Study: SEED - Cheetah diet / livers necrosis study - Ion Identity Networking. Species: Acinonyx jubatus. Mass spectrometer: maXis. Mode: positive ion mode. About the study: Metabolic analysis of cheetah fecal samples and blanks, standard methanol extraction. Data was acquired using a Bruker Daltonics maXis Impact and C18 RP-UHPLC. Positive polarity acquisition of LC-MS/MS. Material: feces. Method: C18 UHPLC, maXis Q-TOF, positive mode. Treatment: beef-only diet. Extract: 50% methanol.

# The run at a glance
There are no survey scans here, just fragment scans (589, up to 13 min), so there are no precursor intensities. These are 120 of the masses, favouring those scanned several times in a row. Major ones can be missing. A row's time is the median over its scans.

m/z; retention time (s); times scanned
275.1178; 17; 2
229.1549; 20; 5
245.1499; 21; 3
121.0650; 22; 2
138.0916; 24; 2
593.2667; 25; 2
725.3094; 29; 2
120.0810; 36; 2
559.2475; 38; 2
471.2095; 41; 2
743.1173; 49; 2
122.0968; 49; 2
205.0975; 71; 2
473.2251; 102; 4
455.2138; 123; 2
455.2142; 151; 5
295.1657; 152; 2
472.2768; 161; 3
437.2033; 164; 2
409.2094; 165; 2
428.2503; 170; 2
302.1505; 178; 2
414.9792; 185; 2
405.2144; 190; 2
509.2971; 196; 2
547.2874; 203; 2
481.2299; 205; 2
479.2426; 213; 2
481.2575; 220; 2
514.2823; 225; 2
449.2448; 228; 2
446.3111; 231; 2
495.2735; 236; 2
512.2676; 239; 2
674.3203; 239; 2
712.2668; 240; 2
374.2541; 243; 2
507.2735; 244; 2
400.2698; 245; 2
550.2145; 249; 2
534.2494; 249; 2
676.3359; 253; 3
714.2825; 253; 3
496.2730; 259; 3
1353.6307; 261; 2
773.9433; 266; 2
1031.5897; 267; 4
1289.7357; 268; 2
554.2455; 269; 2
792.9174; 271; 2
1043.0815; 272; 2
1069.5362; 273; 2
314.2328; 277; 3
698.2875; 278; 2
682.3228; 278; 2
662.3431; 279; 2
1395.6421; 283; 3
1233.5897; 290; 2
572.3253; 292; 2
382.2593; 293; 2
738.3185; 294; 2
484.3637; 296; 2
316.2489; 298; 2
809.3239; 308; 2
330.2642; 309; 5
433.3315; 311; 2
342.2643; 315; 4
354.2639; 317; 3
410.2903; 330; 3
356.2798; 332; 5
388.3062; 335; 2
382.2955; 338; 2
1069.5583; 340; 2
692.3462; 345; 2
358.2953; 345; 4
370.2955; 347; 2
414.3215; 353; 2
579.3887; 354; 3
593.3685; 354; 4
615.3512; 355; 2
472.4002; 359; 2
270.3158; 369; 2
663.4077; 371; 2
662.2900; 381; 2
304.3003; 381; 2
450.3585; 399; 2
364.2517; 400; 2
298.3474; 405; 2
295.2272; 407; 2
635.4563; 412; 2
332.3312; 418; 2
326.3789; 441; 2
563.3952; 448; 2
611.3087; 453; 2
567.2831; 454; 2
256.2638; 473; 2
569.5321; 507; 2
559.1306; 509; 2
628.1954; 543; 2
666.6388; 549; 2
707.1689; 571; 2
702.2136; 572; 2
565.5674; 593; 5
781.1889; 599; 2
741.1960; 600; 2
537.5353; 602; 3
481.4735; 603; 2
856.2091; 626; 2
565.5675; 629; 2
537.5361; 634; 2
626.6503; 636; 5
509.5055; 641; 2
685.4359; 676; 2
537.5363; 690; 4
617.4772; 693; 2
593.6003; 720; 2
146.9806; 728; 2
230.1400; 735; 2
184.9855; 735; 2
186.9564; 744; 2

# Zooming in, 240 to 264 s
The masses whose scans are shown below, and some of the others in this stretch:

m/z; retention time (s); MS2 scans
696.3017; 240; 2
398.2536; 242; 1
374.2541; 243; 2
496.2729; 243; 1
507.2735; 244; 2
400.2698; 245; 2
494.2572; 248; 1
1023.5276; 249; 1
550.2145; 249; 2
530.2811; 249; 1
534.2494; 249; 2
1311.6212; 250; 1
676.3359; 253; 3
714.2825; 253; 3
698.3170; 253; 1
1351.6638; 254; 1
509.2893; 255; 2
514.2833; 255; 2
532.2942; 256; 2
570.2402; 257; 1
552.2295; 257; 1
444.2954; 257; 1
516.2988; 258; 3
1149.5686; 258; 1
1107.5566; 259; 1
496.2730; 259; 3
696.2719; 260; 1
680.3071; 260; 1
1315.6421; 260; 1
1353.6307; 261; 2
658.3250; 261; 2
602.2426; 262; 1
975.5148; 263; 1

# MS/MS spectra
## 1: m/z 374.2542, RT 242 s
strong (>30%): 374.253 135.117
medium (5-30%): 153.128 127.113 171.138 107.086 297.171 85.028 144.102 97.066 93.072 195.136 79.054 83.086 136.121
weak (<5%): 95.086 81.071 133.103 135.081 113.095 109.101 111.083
Likely formula C19H35NO6 ([M+H]+, ion C19H36NO6+).
Structure candidates for C19H35NO6 [M+H]+, most likely first: CCCCCC(O)C1CCC(CC(=O)OC(CC(=O)[O-])C[N+](C)(C)C)O1 (in silico) (0.12); none of these (0.88)
Peak assignments: 79.054: C6H7+; 83.086: C6H11+; 85.028: C4H5O2+; 95.086: C7H11+; 97.066: C6H9O+; 107.086: C8H11+; 109.101: C8H13+; 127.113: C8H15O+; 135.081: C9H11O+; 135.117: C10H15+; 144.102: C7H14NO2+; 153.128: C10H17O+; 171.138: C10H19O2+; 297.171: C16H25O5+; 374.253: C19H36NO6+ (precursor)

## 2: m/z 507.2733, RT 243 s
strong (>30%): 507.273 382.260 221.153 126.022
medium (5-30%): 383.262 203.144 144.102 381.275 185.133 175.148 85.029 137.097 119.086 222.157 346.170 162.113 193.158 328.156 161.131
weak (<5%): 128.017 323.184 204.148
Ion formula probably C23H43N2O8S+.
Peak assignments: 85.029: C4H5O2+; 119.086: C9H11+; 126.022: C2H8NO3S+; 128.017: C5H6NOS+; 137.097: C9H13O+; 144.102: C7H14NO2+; 162.113: C7H16NO3+; 175.148: C13H19+; 185.133: C14H17+; 193.158: C13H21O+; 203.144: C14H19O+; 221.153: C14H21O2+; 323.184: C18H27O5+; 346.170: C16H28NO5S+ (loss of C7H15NO3); 381.275: C21H37N2O4+ (loss of C2H6O4S); 382.260: C21H36NO5+ (loss of C2H7NO3S); 507.273: C23H43N2O8S+ (precursor)

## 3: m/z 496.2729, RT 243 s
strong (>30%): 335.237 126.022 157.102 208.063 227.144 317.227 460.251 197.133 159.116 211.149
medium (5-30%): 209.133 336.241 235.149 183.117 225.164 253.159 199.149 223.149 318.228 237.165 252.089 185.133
Ion formula C26H42NO6S+; adduct and structure open. Class: Steroids and steroid derivatives.
Peak assignments: 126.022: C2H8NO3S+; 157.102: C12H13+; 159.116: C12H15+; 183.117: C14H15+; 185.133: C14H17+; 197.133: C15H17+; 199.149: C15H19+; 208.063: C7H14NO4S+; 209.133: C16H17+; 211.149: C16H19+; 223.149: C17H19+; 225.164: C17H21+; 227.144: C16H19O+; 235.149: C18H19+; 237.165: C18H21+; 252.089: C9H18NO5S+; 253.159: C18H21O+; 317.227: C24H29+; 335.237: C24H31O+; 460.251: C26H38NO4S+ (loss of 2 H2O)

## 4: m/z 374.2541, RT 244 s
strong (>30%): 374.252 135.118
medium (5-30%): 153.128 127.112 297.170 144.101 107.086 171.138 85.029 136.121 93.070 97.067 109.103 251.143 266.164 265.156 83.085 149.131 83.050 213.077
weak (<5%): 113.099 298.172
Likely formula C19H35NO6 ([M+H]+, ion C19H36NO6+).
Structure candidates for C19H35NO6 [M+H]+, most likely first: CCCCCC(O)C1CCC(CC(=O)OC(CC(=O)[O-])C[N+](C)(C)C)O1 (in silico) (0.12); none of these (0.88)
Peak assignments: 83.050: C5H7O+; 83.085: C6H11+; 85.029: C4H5O2+; 93.070: C7H9+; 107.086: C8H11+; 127.112: C8H15O+; 135.118: C10H15+; 144.101: C7H14NO2+; 153.128: C10H17O+; 171.138: C10H19O2+; 297.170: C16H25O5+; 374.252: C19H36NO6+ (precursor)

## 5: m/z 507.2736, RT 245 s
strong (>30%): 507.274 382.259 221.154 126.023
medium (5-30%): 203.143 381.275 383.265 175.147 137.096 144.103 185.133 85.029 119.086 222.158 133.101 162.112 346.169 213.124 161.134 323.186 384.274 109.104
Ion formula probably C23H43N2O8S+.
Peak assignments: 85.029: C4H5O2+; 119.086: C9H11+; 133.101: C10H13+; 137.096: C9H13O+; 144.103: C7H14NO2+; 162.112: C7H16NO3+; 185.133: C14H17+; 203.143: C14H19O+; 213.124: C10H17N2O3+; 221.154: C14H21O2+; 323.186: C18H27O5+; 346.169: C16H28NO5S+ (loss of C7H15NO3); 381.275: C21H37N2O4+ (loss of C2H6O4S); 382.259: C21H36NO5+ (loss of C2H7NO3S); 384.274: C21H38NO5+ (loss of C2H5NO3S); 507.274: C23H43N2O8S+ (precursor)

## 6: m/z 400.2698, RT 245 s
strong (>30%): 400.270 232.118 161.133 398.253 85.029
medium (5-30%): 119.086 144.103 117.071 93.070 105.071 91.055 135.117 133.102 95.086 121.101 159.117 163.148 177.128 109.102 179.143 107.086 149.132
acylcarnitine; CAR 14:2;O2; C21H37NO6; [M+H]+.
Peak assignments: 85.029: C4H5O2+; 91.055: C7H7+; 93.070: C7H9+; 95.086: C7H11+; 105.071: C8H9+; 107.086: C8H11+; 109.102: C8H13+; 117.071: C9H9+; 119.086: C9H11+; 121.101: C9H13+; 133.102: C10H13+; 135.117: C10H15+; 144.103: C7H14NO2+; 149.132: C11H17+; 159.117: C12H15+; 161.133: C12H17+; 163.148: C12H19+; 177.128: C12H17O+; 179.143: C12H19O+; 232.118: C10H18NO5+ (loss of C11H20O); 400.270: C21H38NO6+ (precursor)

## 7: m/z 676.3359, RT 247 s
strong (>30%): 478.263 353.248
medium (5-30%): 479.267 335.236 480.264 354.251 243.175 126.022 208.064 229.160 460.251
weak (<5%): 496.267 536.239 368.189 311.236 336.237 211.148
Likely formula C32H53NO12S ([M+H]+, ion C32H54NO12S+).
Structure candidates for C32H53NO12S [M+H]+, most likely first: CC(CCC(=O)NCCS(=O)(=O)O)C1CCC2C3C(O)CC4CC(=O)CCC4(C)C3CC(OC3OC(CO)C(O)C(O)C3O)C12C (in silico) (0.07); CC(CCC(=O)NCCS(=O)(=O)O)C1CCC2C3C(OC4OC(CO)C(O)C(O)C4O)CC4CC(=O)CCC4(C)C3CC(O)C12C (in silico) (0.03); none of these (0.90)
Peak assignments: 126.022: C2H8NO3S+; 208.064: C7H14NO4S+; 229.160: C16H21O+; 243.175: C17H23O+; 335.236: C24H31O+; 353.248: C24H33O2+; 478.263: C26H40NO5S+ (loss of C6H14O7); 480.264: C22H42NO8S+ (loss of C10H12O4)

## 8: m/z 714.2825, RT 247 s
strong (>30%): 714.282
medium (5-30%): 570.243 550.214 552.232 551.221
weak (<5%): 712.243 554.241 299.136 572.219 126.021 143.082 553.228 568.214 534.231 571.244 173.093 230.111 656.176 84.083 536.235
Precursor loses C6H10O5 to 552.232. Fragments with one fitting formula: 143.082 C6H11N2O2+.

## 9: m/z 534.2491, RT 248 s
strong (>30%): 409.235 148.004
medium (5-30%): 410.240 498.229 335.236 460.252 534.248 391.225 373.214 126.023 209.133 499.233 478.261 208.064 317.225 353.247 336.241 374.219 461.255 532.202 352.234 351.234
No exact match. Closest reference: a known compound, CC(CCC(=O)NCCS(=O)(=O)O)C1CCC2C3C(O)CC4CC(=O)CCC4(C)C3CC(O)C12C ([M+Na]+ 536.2652), shifted by -2.0157 (-H2). Formula C26H41NO7S, [M+Na]+. Most simply two fewer hydrogens (one more ring or double bond), position undetermined. The scaffold is a hypothesis.
Peak assignments: 126.023: C2H8NO3S+; 208.064: C7H14NO4S+; 409.235: C24H34NaO4+ (loss of C2H7NO3S); 534.248: C26H41NNaO7S+ (precursor)

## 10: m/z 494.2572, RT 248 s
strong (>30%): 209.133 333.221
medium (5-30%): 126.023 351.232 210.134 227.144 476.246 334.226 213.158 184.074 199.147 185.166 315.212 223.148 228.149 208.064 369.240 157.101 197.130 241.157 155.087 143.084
Comes out with scan 9, and the two masses fit one molecule, C26H41NO7S, as [M+Na]+ there and [M+H-H2O]+ here. So this ion is probably C26H40NO6S+.
Structure candidates, most likely first: CC(CCC(=O)NCCS(=O)(=O)O)C1CCC2C3C(O)CC4=CC(=O)CCC4(C)C3CC(O)C12C as [M+H-H2O]+ (in silico) (0.12); CC(CCC(=O)NCCS(=O)(=O)O)C1CCC2C3C=CC4=CC(=O)CCC4(C)C3CC(O)C12C as [M+H]+ (in silico) (0.09); none of these (0.79)
Peak assignments: 126.023: C2H8NO3S+; 155.087: C12H11+; 157.101: C12H13+; 208.064: C7H14NO4S+; 209.133: C16H17+; 223.148: C17H19+; 227.144: C16H19O+; 315.212: C24H27+; 333.221: C24H29O+; 351.232: C24H31O2+; 476.246: C26H38NO5S+ (loss of H2O)

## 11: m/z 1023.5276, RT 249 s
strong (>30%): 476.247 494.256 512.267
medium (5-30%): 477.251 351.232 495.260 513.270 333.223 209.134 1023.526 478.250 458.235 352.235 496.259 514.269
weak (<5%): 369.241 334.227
Appears at about the same time as scan 9, and the two masses fit one molecule, C26H41NO7S, as [M+Na]+ there and [2M+H]+ here. That would make the ion C52H83N2O14S2+.
Peak assignments: 209.134: C16H17+; 1023.526: C52H83N2O14S2+ (precursor)

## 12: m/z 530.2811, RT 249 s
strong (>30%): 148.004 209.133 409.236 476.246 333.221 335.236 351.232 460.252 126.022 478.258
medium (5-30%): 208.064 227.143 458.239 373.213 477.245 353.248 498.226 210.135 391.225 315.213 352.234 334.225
Ion formula probably C26H44NO8S+. Another ion of the same compound would help confirm this.
Peak assignments: 126.022: C2H8NO3S+; 208.064: C7H14NO4S+; 209.133: C16H17+; 227.143: C16H19O+; 315.213: C24H27+; 333.221: C24H29O+; 335.236: C24H31O+; 351.232: C24H31O2+; 353.248: C24H33O2+; 458.239: C26H36NO4S+; 476.246: C26H38NO5S+ (loss of 3 H2O)

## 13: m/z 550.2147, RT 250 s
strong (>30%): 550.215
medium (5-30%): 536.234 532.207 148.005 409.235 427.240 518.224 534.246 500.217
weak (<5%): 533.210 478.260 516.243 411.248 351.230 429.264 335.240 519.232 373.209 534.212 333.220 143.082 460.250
Precursor loses H2O to 532.207. Fragments with one fitting formula: 143.082 C6H11N2O2+.

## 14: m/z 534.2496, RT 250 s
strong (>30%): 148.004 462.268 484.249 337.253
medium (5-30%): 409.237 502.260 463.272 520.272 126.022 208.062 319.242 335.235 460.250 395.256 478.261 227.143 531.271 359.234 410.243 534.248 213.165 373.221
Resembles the [M+Na]+ spectrum of Taurocholic acid (CC(CCC(=O)NCCS(=O)(=O)O)C1CCC2C3C(O)CC4CC(O)CCC4(C)C3CC(O)C12C, m/z 538.2809); the precursor differs by -H4. That gives C26H41NO7S ([M+Na]+). The formula is firmer than the structure.
Peak assignments: 126.022: C2H8NO3S+; 227.143: C16H19O+; 395.256: C24H36NaO3+ (loss of C2H5NO4S); 409.237: C24H34NaO4+ (loss of C2H7NO3S); 534.248: C26H41NNaO7S+ (precursor)

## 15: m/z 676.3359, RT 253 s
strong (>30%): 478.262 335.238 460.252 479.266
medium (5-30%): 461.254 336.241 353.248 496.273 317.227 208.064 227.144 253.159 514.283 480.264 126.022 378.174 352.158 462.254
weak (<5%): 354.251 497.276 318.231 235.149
Likely formula C32H53NO12S ([M+H]+, ion C32H54NO12S+). Class: Steroids and steroid derivatives.
Peak assignments: 126.022: C2H8NO3S+; 208.064: C7H14NO4S+; 227.144: C16H19O+; 253.159: C18H21O+; 317.227: C24H29+; 335.238: C24H31O+; 352.158: C18H26NO4S+; 353.248: C24H33O2+; 378.174: C20H28NO4S+; 478.262: C26H40NO5S+ (loss of C6H14O7); 480.264: C22H42NO8S+ (loss of C10H12O4); 496.273: C26H42NO6S+ (loss of C6H12O6); 514.283: C26H44NO7S+ (loss of C6H10O5)

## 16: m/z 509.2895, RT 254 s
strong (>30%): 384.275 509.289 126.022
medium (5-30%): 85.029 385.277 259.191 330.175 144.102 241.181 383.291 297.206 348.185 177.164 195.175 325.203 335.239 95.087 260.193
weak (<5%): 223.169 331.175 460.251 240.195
Likely formula C23H44N2O8S ([M+H]+, ion C23H45N2O8S+).
Structure candidates for C23H44N2O8S [M+H]+, most likely first: C[N+](C)(C)CC(CC(=O)[O-])OC(=O)CCCCCCCCCCCCC(=O)NCCS(=O)(=O)O (in silico) (0.22); none of these (0.78)
Peak assignments: 85.029: C4H5O2+; 126.022: C2H8NO3S+; 144.102: C7H14NO2+; 177.164: C13H21+; 195.175: C13H23O+; 223.169: C14H23O2+; 241.181: C14H25O3+; 259.191: C14H27O4+; 297.206: C17H29O4+; 325.203: C18H29O5+; 330.175: C16H28NO4S+ (loss of C7H17NO4); 348.185: C16H30NO5S+ (loss of C7H15NO3); 383.291: C21H39N2O4+ (loss of C2H6O4S); 384.275: C21H38NO5+ (loss of C2H7NO3S); 509.289: C23H45N2O8S+ (precursor)

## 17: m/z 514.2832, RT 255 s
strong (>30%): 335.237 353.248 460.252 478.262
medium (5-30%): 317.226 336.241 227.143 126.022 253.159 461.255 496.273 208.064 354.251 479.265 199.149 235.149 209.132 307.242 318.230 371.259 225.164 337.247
Ion formula C26H44NO7S+; adduct and structure open. Class: Steroids and steroid derivatives.
Peak assignments: 126.022: C2H8NO3S+; 199.149: C15H19+; 208.064: C7H14NO4S+; 209.132: C16H17+; 225.164: C17H21+; 227.143: C16H19O+; 235.149: C18H19+; 253.159: C18H21O+; 307.242: C23H31+; 317.226: C24H29+; 335.237: C24H31O+; 353.248: C24H33O2+; 371.259: C24H35O3+; 460.252: C26H38NO4S+ (loss of 3 H2O); 478.262: C26H40NO5S+ (loss of 2 H2O); 496.273: C26H42NO6S+ (loss of H2O)

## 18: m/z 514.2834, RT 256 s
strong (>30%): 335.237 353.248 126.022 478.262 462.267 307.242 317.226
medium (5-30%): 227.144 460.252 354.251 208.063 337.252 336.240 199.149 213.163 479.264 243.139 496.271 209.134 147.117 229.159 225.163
Ion formula C26H44NO7S+; adduct and structure open. Class: Steroids and steroid derivatives.
Peak assignments: 126.022: C2H8NO3S+; 147.117: C11H15+; 199.149: C15H19+; 208.063: C7H14NO4S+; 209.134: C16H17+; 213.163: C16H21+; 225.163: C17H21+; 227.144: C16H19O+; 229.159: C16H21O+; 243.139: C16H19O2+; 307.242: C23H31+; 317.226: C24H29+; 335.237: C24H31O+; 337.252: C24H33O+; 353.248: C24H33O2+; 460.252: C26H38NO4S+ (loss of 3 H2O); 478.262: C26H40NO5S+ (loss of 2 H2O)

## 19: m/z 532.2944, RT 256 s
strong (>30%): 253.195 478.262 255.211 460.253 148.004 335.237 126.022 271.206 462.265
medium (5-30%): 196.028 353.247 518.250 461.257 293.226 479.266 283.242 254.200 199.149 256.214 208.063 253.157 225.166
Likely formula C26H45NO8S ([M+H]+, ion C26H46NO8S+). Class: Steroids and steroid derivatives.
Peak assignments: 126.022: C2H8NO3S+; 196.028: C5H10NO5S+; 199.149: C15H19+; 253.195: C19H25+; 255.211: C19H27+; 271.206: C19H27O+; 283.242: C21H31+; 335.237: C24H31O+; 353.247: C24H33O2+; 460.253: C26H38NO4S+; 478.262: C26H40NO5S+ (loss of 3 H2O)

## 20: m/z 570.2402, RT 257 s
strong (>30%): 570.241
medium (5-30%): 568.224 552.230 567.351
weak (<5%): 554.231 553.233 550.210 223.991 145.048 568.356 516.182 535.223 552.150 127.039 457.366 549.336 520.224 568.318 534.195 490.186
The ion is best explained as C29H29FN9O3+.
Peak assignments: 127.039: C6H7O3+; 516.182: C29H21FN8O+•; 520.224: C25H27FN9O3+ (loss of C4H2); 535.223: C29H27N8O3+ (loss of H2FN); 552.230: C29H27FN9O2+ (loss of H2O); 570.241: C29H29FN9O3+ (precursor)

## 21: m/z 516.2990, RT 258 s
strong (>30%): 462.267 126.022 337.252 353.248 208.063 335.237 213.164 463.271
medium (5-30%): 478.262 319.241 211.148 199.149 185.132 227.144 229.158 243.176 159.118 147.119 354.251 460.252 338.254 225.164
Level 3: C26H45NO7S | [M+H]+ | Taurocholic acid or isomer | C1(O)CCC2(C)C(C1)CC(O)C1C2CC(O)C2(C)C(C(C)CCC(=O)NCCS(=O)(=O)O)CCC12.
Peak assignments: 126.022: C2H8NO3S+; 159.118: C12H15+; 185.132: C14H17+; 199.149: C15H19+; 208.063: C7H14NO4S+; 211.148: C16H19+; 213.164: C16H21+; 225.164: C17H21+; 227.144: C16H19O+; 229.158: C16H21O+; 337.252: C24H33O+; 462.267: C26H40NO4S+ (loss of 3 H2O)

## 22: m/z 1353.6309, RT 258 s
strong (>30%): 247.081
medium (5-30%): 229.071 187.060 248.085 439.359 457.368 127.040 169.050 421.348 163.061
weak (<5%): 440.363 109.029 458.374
Ion formula C63H101O31+; adduct and structure open. Class: Organooxygen compounds.
Peak assignments: 109.029: C6H5O2+; 127.040: C6H7O3+; 163.061: C6H11O5+; 169.050: C8H9O4+; 187.060: C8H11O5+; 229.071: C10H13O6+; 247.081: C10H15O7+; 421.348: C30H45O+; 439.359: C30H47O2+; 457.368: C30H49O3+

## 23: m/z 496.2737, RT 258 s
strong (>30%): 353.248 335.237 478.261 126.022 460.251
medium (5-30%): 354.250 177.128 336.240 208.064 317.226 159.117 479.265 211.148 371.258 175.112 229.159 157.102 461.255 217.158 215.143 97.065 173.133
Comes out with scan 19, and together they fit one molecule, C26H45NO8S, as [M+H]+ there and [M+H-2H2O]+ here. The ion is then C26H42NO6S+.
Peak assignments: 97.065: C6H9O+; 126.022: C2H8NO3S+; 157.102: C12H13+; 159.117: C12H15+; 173.133: C13H17+; 175.112: C12H15O+; 177.128: C12H17O+; 208.064: C7H14NO4S+; 211.148: C16H19+; 215.143: C15H19O+; 217.158: C15H21O+; 229.159: C16H21O+; 317.226: C24H29+; 335.237: C24H31O+; 353.248: C24H33O2+; 371.258: C24H35O3+ (loss of C2H7NO3S); 460.251: C26H38NO4S+ (loss of 2 H2O); 478.261: C26H40NO5S+ (loss of H2O)

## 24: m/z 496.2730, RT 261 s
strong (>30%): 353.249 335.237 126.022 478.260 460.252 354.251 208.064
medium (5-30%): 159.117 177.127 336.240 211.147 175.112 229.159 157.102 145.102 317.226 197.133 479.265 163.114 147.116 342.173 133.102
Comes out with scan 19, and the two masses fit one molecule, C26H45NO8S, as [M+H]+ there and [M+H-2H2O]+ here. The ion is then C26H42NO6S+.
Peak assignments: 126.022: C2H8NO3S+; 133.102: C10H13+; 145.102: C11H13+; 147.116: C11H15+; 157.102: C12H13+; 159.117: C12H15+; 175.112: C12H15O+; 177.127: C12H17O+; 197.133: C15H17+; 208.064: C7H14NO4S+; 229.159: C16H21O+; 317.226: C24H29+; 335.237: C24H31O+; 342.173: C17H28NO4S+ (loss of C9H14O2); 353.249: C24H33O2+; 460.252: C26H38NO4S+ (loss of 2 H2O)

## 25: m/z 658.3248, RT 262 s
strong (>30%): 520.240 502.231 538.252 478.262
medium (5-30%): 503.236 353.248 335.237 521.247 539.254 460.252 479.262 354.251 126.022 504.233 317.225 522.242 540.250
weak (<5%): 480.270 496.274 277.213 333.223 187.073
Likely formula C32H51NO11S ([M+H]+, ion C32H52NO11S+).

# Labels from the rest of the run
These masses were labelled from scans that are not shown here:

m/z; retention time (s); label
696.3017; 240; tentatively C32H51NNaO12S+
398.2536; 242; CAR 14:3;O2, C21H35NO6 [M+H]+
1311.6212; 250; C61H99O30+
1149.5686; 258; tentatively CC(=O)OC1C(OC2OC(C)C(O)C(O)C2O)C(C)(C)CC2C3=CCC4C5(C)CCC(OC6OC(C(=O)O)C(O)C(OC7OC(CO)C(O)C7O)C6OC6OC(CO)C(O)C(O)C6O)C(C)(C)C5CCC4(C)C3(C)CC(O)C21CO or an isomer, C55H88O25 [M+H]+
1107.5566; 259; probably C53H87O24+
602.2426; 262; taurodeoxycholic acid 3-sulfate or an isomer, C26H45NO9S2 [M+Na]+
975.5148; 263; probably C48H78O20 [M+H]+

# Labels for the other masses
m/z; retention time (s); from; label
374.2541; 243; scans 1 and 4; probably C19H35NO6 [M+H]+
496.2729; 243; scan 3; C26H42NO6S+
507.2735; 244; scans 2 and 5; tentatively C23H43N2O8S+
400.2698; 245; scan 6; CAR 14:2;O2, C21H37NO6 [M+H]+
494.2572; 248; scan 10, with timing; probably [M+H-H2O]+ of the molecule that gives 534.2494 (C26H41NO7S)
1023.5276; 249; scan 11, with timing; probably [2M+H]+ of the molecule that gives 534.2494 (C26H41NO7S)
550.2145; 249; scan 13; unassigned
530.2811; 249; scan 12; tentatively C26H44NO8S+
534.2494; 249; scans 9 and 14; probably C26H41NO7S [M+Na]+
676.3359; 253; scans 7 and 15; probably C32H53NO12S [M+H]+
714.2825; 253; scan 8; unassigned
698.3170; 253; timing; probably [M+Na]+ of the molecule that gives 676.3359 (C32H53NO12S)
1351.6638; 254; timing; probably [2M+H]+ of the molecule that gives 676.3359 (C32H53NO12S)
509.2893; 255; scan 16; probably C23H44N2O8S [M+H]+
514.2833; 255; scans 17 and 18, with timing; probably [M+H-H2O]+ of the molecule that gives 532.2942 (C26H45NO8S)
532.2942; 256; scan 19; probably C26H45NO8S [M+H]+
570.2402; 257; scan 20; C29H29FN9O3+
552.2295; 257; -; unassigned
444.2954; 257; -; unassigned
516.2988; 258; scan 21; tentatively Taurocholic acid or an isomer, C26H45NO7S [M+H]+
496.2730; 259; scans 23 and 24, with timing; probably [M+H-2H2O]+ of the molecule that gives 532.2942 (C26H45NO8S)
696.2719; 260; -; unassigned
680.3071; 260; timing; probably [M+Na]+ of the molecule that gives 658.3250 (C32H51NO11S)
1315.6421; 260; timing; probably [2M+H]+ of the molecule that gives 658.3250 (C32H51NO11S)
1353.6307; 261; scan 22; C63H101O31+
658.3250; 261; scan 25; probably C32H51NO11S [M+H]+

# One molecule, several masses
- At 249 s, 3 masses probably come from one molecule, C26H41NO7S: 534.2494 [M+Na]+, 494.2572 [M+H-H2O]+ and 1023.5276 [2M+H]+.
- At 253 s, 3 masses probably come from one molecule, C32H53NO12S: 676.3359 [M+H]+, 698.3170 [M+Na]+ and 1351.6638 [2M+H]+.
- At 256 s, 3 masses probably come from one molecule, C26H45NO8S: 532.2942 [M+H]+, 514.2833 [M+H-H2O]+ and 496.2730 [M+H-2H2O]+.
- At 261 s, 3 masses probably come from one molecule, C32H51NO11S: 658.3250 [M+H]+, 680.3071 [M+Na]+ and 1315.6421 [2M+H]+.